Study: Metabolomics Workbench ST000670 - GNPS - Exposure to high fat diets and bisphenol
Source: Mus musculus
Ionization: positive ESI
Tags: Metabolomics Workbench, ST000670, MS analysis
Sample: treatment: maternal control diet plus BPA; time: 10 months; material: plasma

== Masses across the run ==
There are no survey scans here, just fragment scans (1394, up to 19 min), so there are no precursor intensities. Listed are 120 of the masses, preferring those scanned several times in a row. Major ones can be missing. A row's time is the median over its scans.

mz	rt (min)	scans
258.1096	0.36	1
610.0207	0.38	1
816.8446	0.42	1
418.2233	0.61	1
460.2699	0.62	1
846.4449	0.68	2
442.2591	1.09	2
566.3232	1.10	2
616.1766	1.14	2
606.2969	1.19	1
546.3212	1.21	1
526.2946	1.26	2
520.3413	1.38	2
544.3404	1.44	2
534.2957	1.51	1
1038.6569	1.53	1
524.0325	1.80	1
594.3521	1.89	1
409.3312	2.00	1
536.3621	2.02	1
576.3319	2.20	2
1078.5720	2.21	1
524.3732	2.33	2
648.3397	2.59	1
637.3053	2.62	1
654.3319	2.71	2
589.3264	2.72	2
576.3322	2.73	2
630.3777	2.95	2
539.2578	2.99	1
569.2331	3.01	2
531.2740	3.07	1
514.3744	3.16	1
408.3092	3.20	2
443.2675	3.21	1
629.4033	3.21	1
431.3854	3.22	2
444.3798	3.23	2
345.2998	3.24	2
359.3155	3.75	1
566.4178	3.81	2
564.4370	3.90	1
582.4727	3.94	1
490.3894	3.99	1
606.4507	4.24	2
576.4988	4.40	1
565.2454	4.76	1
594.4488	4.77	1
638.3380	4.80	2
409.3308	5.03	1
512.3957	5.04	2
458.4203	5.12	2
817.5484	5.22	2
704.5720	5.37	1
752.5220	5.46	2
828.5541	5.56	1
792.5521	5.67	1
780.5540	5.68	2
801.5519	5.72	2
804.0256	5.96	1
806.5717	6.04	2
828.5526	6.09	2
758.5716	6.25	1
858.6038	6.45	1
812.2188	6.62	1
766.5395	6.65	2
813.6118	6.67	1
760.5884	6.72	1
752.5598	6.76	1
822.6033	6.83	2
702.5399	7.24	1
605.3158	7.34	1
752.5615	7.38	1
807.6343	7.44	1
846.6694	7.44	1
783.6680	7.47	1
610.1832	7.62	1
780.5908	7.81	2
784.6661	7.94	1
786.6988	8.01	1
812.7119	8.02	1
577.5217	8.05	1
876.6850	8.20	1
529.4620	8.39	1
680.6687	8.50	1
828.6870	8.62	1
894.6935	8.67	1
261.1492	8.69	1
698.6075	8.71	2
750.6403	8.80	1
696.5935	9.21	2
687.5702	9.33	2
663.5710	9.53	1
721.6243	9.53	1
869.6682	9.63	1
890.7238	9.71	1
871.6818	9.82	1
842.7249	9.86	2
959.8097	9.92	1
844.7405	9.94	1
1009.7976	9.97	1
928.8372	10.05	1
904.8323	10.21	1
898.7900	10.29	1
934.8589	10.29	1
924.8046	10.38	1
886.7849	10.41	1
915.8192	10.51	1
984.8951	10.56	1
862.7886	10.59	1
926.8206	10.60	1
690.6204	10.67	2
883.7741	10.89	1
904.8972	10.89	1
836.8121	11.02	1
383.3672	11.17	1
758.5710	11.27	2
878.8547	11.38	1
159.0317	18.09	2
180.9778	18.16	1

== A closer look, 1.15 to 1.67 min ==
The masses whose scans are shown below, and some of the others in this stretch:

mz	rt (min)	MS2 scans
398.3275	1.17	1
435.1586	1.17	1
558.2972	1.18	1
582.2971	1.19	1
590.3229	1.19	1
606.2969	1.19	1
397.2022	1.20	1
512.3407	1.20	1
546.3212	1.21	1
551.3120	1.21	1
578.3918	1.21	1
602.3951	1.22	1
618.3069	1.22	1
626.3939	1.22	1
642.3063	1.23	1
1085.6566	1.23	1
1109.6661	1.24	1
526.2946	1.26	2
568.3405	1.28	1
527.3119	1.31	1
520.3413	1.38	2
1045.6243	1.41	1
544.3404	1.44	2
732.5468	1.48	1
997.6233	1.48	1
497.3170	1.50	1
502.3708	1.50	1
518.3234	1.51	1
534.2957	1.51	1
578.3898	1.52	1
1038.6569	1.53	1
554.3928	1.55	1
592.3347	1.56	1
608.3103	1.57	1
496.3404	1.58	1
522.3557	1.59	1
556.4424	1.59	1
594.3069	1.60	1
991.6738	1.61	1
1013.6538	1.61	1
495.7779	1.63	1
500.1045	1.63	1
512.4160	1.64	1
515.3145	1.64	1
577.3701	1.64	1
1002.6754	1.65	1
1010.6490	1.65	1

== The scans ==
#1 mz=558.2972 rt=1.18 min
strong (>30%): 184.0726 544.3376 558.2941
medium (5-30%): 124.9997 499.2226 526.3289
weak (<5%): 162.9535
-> A weak lead: LPC 18:2, C26H50NO7P, [M+K]+.
Fragment ions:
  499.2226: C23H41KO7P+ loss of C3H9N
  558.2941: C26H50KNO7P+ precursor

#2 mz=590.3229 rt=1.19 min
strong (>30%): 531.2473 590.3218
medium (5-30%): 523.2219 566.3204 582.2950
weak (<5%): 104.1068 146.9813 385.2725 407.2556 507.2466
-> A weak lead: LPC 22:6, C30H50NO7P, [M+Na]+.
Fragment ions:
  104.1068: C5H14NO+
  146.9813: C2H5NaO4P+
  507.2466: C25H41NaO7P+ loss of C5H9N
  531.2473: C27H41NaO7P+ loss of C3H9N
  590.3218: C30H50NNaO7P+ precursor

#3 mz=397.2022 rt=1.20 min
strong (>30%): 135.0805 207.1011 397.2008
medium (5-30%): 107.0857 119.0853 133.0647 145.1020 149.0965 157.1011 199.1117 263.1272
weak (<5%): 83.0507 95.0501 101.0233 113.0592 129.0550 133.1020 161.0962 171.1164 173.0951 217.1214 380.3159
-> Best ion formula, uncertain: C24H29O5+.
Chance of each structure for C24H30O6 [M+H-H2O]+:
  Dimethyldibenzylidene sorbitol, Cc1ccc(C2OC3COC(c4ccc(C)c(C)c4)OC3C(C(O)CO)O2)cc1C (0.10)
  Cc1cc(C)cc(C2OC3COC(c4cc(C)cc(C)c4)OC3C(C(O)CO)O2)c1 (0.03)
  something else (0.87)
Fragment ions:
  95.0501: C6H7O+
  101.0233: C4H5O3+
  107.0857: C8H11+
  119.0853: C9H11+
  129.0550: C6H9O3+
  133.0647: C9H9O+
  133.1020: C10H13+
  135.0805: C9H11O+
  145.1020: C11H13+
  149.0965: C10H13O+
  157.1011: C12H13+
  161.0962: C11H13O+
  171.1164: C13H15+
  199.1117: C14H15O+
  207.1011: C12H15O3+
  217.1214: C14H17O2+
  263.1272: C15H19O4+
  397.2008: C24H29O5+ precursor

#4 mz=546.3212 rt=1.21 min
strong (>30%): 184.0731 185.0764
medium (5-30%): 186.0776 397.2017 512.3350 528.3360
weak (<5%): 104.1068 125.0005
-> Best ion formula, uncertain: C27H49NO8P+.
Fragment ions:
  125.0005: C2H6O4P+
  184.0731: C5H15NO4P+

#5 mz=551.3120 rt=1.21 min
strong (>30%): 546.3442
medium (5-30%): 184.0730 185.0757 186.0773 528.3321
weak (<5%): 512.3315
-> Best ion formula, uncertain: C30H48O7P+. This ion alone may not settle the call. Some main peaks are unassigned, so the spectrum may be mixed.

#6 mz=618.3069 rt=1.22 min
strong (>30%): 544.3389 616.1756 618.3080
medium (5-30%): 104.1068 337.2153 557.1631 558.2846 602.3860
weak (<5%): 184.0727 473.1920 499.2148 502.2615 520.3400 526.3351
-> Losses from the precursor: C2H4O2 to 558.2846. Small ions: 104.1068 C5H14NO+.

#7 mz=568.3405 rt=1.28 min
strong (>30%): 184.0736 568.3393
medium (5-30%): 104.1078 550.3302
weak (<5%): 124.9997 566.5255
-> LPC 22:6, C30H50NO7P, [M+H]+; lysophosphatidylcholine by its class-specific fragments.
Fragment ions:
  104.1078: C5H14NO+
  124.9997: C2H6O4P+
  184.0736: C5H15NO4P+
  550.3302: C30H49NO6P+ loss of H2O
  568.3393: C30H51NO7P+ precursor

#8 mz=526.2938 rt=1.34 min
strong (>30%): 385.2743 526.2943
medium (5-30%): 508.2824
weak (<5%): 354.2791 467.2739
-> lysophosphatidylethanolamine; LPE 22:6; C27H44NO7P; [M+H]+.
Fragment ions:
  385.2743: C25H37O3+
  508.2824: C27H43NO6P+ loss of H2O
  526.2943: C27H45NO7P+ precursor

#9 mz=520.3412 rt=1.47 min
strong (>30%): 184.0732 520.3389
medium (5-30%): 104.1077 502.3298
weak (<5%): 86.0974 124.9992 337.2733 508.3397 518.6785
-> lysophosphatidylcholine; LPC 18:2; C26H50NO7P; [M+H]+.
Fragment ions:
  104.1077: C5H14NO+
  124.9992: C2H6O4P+
  184.0732: C5H15NO4P+
  502.3298: C26H49NO6P+ loss of H2O
  520.3389: C26H51NO7P+ precursor

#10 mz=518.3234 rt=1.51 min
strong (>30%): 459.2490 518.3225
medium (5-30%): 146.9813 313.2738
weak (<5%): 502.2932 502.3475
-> A weak lead: LPC 16:0, C24H50NO7P, [M+Na]+.
Fragment ions:
  146.9813: C2H5NaO4P+
  313.2738: C19H37O3+
  459.2490: C21H41NaO7P+ loss of C3H9N
  502.2932: C23H46NNaO7P+ loss of CH4
  518.3225: C24H50NNaO7P+ precursor

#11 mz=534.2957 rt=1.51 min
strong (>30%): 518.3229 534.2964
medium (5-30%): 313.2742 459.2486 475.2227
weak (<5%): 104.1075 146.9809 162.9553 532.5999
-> Elutes with scan 10, and the two masses fit one molecule, C24H50NO7P, as [M+Na]+ there and [M+K]+ here. That would make the ion C24H50KNO7P+.
Fragment ions:
  162.9553: C2H5KO4P+
  313.2742: C19H37O3+
  475.2227: C21H41KO7P+ loss of C3H9N
  534.2964: C24H50KNO7P+ precursor

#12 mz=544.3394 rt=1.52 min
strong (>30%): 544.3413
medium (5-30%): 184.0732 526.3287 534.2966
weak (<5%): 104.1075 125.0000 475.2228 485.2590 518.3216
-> lysophosphatidylcholine; LPC 20:4; C28H50NO7P; [M+H]+.
Fragment ions:
  104.1075: C5H14NO+
  125.0000: C2H6O4P+
  184.0732: C5H15NO4P+
  526.3287: C28H49NO6P+ loss of H2O
  544.3413: C28H51NO7P+ precursor

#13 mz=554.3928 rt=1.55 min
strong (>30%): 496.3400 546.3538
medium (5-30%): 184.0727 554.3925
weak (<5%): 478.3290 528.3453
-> Best ion formula, uncertain: C26H57N3O7P+. A better scan would help confirm this.
Fragment ions:
  478.3290: C24H49NO6P+ loss of C2H8N2O
  496.3400: C24H51NO7P+ loss of C2H6N2
  554.3925: C26H57N3O7P+ precursor

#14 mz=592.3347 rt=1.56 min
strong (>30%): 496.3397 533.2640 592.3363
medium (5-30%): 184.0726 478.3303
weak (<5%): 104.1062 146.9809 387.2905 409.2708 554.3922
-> C30H52NNaO7P+; most likely C30H52NO7P as [M+Na]+. No structure assigned. Class: Glycerophospholipids.
Fragment ions:
  146.9809: C2H5NaO4P+
  533.2640: C27H43NaO7P+ loss of C3H9N
  592.3363: C30H52NNaO7P+ precursor

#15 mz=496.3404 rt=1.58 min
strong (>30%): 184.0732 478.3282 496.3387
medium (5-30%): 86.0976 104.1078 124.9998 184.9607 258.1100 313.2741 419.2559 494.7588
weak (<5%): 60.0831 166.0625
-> Elutes with scan 10, and the two masses fit one molecule, C24H50NO7P, as [M+Na]+ there and [M+H]+ here. Lipid: LPC 16:0 (C24H50NO7P, [M+H]+).
Fragment ions:
  86.0976: C5H12N+
  104.1078: C5H14NO+
  124.9998: C2H6O4P+
  166.0625: C5H13NO3P+
  184.0732: C5H15NO4P+
  258.1100: C8H21NO6P+
  313.2741: C19H37O3+
  419.2559: C21H40O6P+
  478.3282: C24H49NO6P+ loss of H2O
  496.3387: C24H51NO7P+ precursor

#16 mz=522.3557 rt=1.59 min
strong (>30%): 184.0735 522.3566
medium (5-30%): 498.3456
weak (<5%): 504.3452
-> The ion is C26H53NO7P+. Class: Glycerophospholipids.
Fragment ions:
  184.0735: C5H15NO4P+
  504.3452: C26H51NO6P+ loss of H2O
  522.3566: C26H53NO7P+ precursor

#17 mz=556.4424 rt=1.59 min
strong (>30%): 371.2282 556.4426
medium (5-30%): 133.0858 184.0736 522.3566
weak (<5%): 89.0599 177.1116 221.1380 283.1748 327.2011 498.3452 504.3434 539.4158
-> Losses from the precursor: NH3 to 539.4158. Small ions: 89.0599 C4H9O2+.

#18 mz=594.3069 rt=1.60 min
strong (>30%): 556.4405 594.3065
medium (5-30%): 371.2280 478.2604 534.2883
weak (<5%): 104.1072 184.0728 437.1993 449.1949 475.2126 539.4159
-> Losses from the precursor: C2H4O2 to 534.2883. Small ions: 104.1072 C5H14NO+.

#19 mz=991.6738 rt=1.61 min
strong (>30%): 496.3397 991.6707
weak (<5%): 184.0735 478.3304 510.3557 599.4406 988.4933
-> Elutes with scan 15, and the two masses fit one molecule, C24H50NO7P, as [M+H]+ there and [2M+H]+ here. So this ion is probably C48H101N2O14P2+.
Fragment ions:
  184.0735: C5H15NO4P+
  991.6707: C48H101N2O14P2+ precursor

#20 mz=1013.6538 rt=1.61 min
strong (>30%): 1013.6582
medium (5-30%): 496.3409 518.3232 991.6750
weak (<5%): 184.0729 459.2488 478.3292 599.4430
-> Comes out with scan 15, and the two masses fit one molecule, C24H50NO7P, as [M+H]+ there and [2M+Na]+ here. So this ion is probably C48H100N2NaO14P2+.

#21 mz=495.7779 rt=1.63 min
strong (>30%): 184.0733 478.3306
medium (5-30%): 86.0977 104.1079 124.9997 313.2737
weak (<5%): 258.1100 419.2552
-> Small ions: 104.1079 C5H14NO+, 86.0977 C5H12N+.

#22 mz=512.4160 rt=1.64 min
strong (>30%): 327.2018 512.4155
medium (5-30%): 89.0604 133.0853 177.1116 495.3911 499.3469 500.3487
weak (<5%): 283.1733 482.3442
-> C26H58NO8+; most likely C26H54O8 as [M+NH4]+. No structure assigned. Class: Organooxygen compounds.
Chance of each structure for C26H54O8 [M+NH4]+:
  Dodecylheptaglycol, CCCCCCCCCCCCOCCOCCOCCOCCOCCOCCOCCO (0.18)
  CCCCCCCCCCC(C)OCCOCCOCCOCCOCCOCCOCCO (in silico) (0.04)
  something else (0.78)
Fragment ions:
  89.0604: C4H9O2+
  133.0853: C6H13O3+
  177.1116: C8H17O4+
  327.2018: C14H31O8+
  495.3911: C26H55O8+ loss of NH3
  512.4155: C26H58NO8+ precursor

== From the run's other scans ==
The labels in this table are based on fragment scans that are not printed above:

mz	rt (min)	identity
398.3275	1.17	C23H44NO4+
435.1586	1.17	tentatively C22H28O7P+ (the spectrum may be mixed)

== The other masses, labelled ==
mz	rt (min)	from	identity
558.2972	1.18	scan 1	tentatively LPC 18:2, C26H50NO7P [M+K]+
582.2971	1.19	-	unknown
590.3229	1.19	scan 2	tentatively LPC 22:6, C30H50NO7P [M+Na]+
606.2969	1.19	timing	probably [M+K]+ of the molecule that gives 590.3229 (tentatively LPC 22:6)
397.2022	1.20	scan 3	tentatively C24H29O5+
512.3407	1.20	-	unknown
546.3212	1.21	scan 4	tentatively C27H49NO8P+
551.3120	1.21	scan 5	tentatively C30H48O7P+ (the spectrum may be mixed)
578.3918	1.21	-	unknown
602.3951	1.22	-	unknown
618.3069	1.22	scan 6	unknown
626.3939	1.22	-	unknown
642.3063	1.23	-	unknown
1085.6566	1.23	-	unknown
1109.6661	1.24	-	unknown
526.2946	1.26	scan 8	LPE 22:6, C27H44NO7P [M+H]+
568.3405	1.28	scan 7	LPC 22:6, C30H50NO7P [M+H]+
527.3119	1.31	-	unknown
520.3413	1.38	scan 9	LPC 18:2, C26H50NO7P [M+H]+
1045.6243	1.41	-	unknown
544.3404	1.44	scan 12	LPC 20:4, C28H50NO7P [M+H]+
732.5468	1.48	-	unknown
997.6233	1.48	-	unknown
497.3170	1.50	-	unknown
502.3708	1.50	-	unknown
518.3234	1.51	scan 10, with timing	probably [M+Na]+ of the molecule that gives 496.3404 (LPC 16:0)
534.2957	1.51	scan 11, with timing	probably [M+K]+ of the molecule that gives 496.3404 (LPC 16:0)
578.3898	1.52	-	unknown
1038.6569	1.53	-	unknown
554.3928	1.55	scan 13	tentatively C26H57N3O7P+
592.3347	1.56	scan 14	probably C30H52NO7P [M+Na]+
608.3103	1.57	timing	probably [M+K]+ of the molecule that gives 592.3347 (C30H52NO7P)
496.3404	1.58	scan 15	LPC 16:0, C24H50NO7P [M+H]+
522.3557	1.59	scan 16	C26H53NO7P+
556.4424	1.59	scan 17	unknown
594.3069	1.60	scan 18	unknown
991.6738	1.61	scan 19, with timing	probably [2M+H]+ of the molecule that gives 496.3404 (LPC 16:0)
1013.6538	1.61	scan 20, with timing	probably [2M+Na]+ of the molecule that gives 496.3404 (LPC 16:0)
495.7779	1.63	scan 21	unknown
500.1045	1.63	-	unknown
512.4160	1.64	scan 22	probably C26H54O8 [M+NH4]+
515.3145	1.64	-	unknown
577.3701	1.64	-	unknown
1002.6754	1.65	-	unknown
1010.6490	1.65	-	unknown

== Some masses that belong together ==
- At 1.19 min, 2 masses probably come from one molecule, tentatively LPC 22:6 (C30H50NO7P): 590.3229 [M+Na]+ and 606.2969 [M+K]+.
- At 1.56 min, 2 masses probably come from one molecule, C30H52NO7P: 592.3347 [M+Na]+ and 608.3103 [M+K]+.
- At 1.58 min, 5 masses probably come from one molecule, LPC 16:0 (C24H50NO7P): 496.3404 [M+H]+, 518.3234 [M+Na]+, 534.2957 [M+K]+, 991.6738 [2M+H]+ and 1013.6538 [2M+Na]+.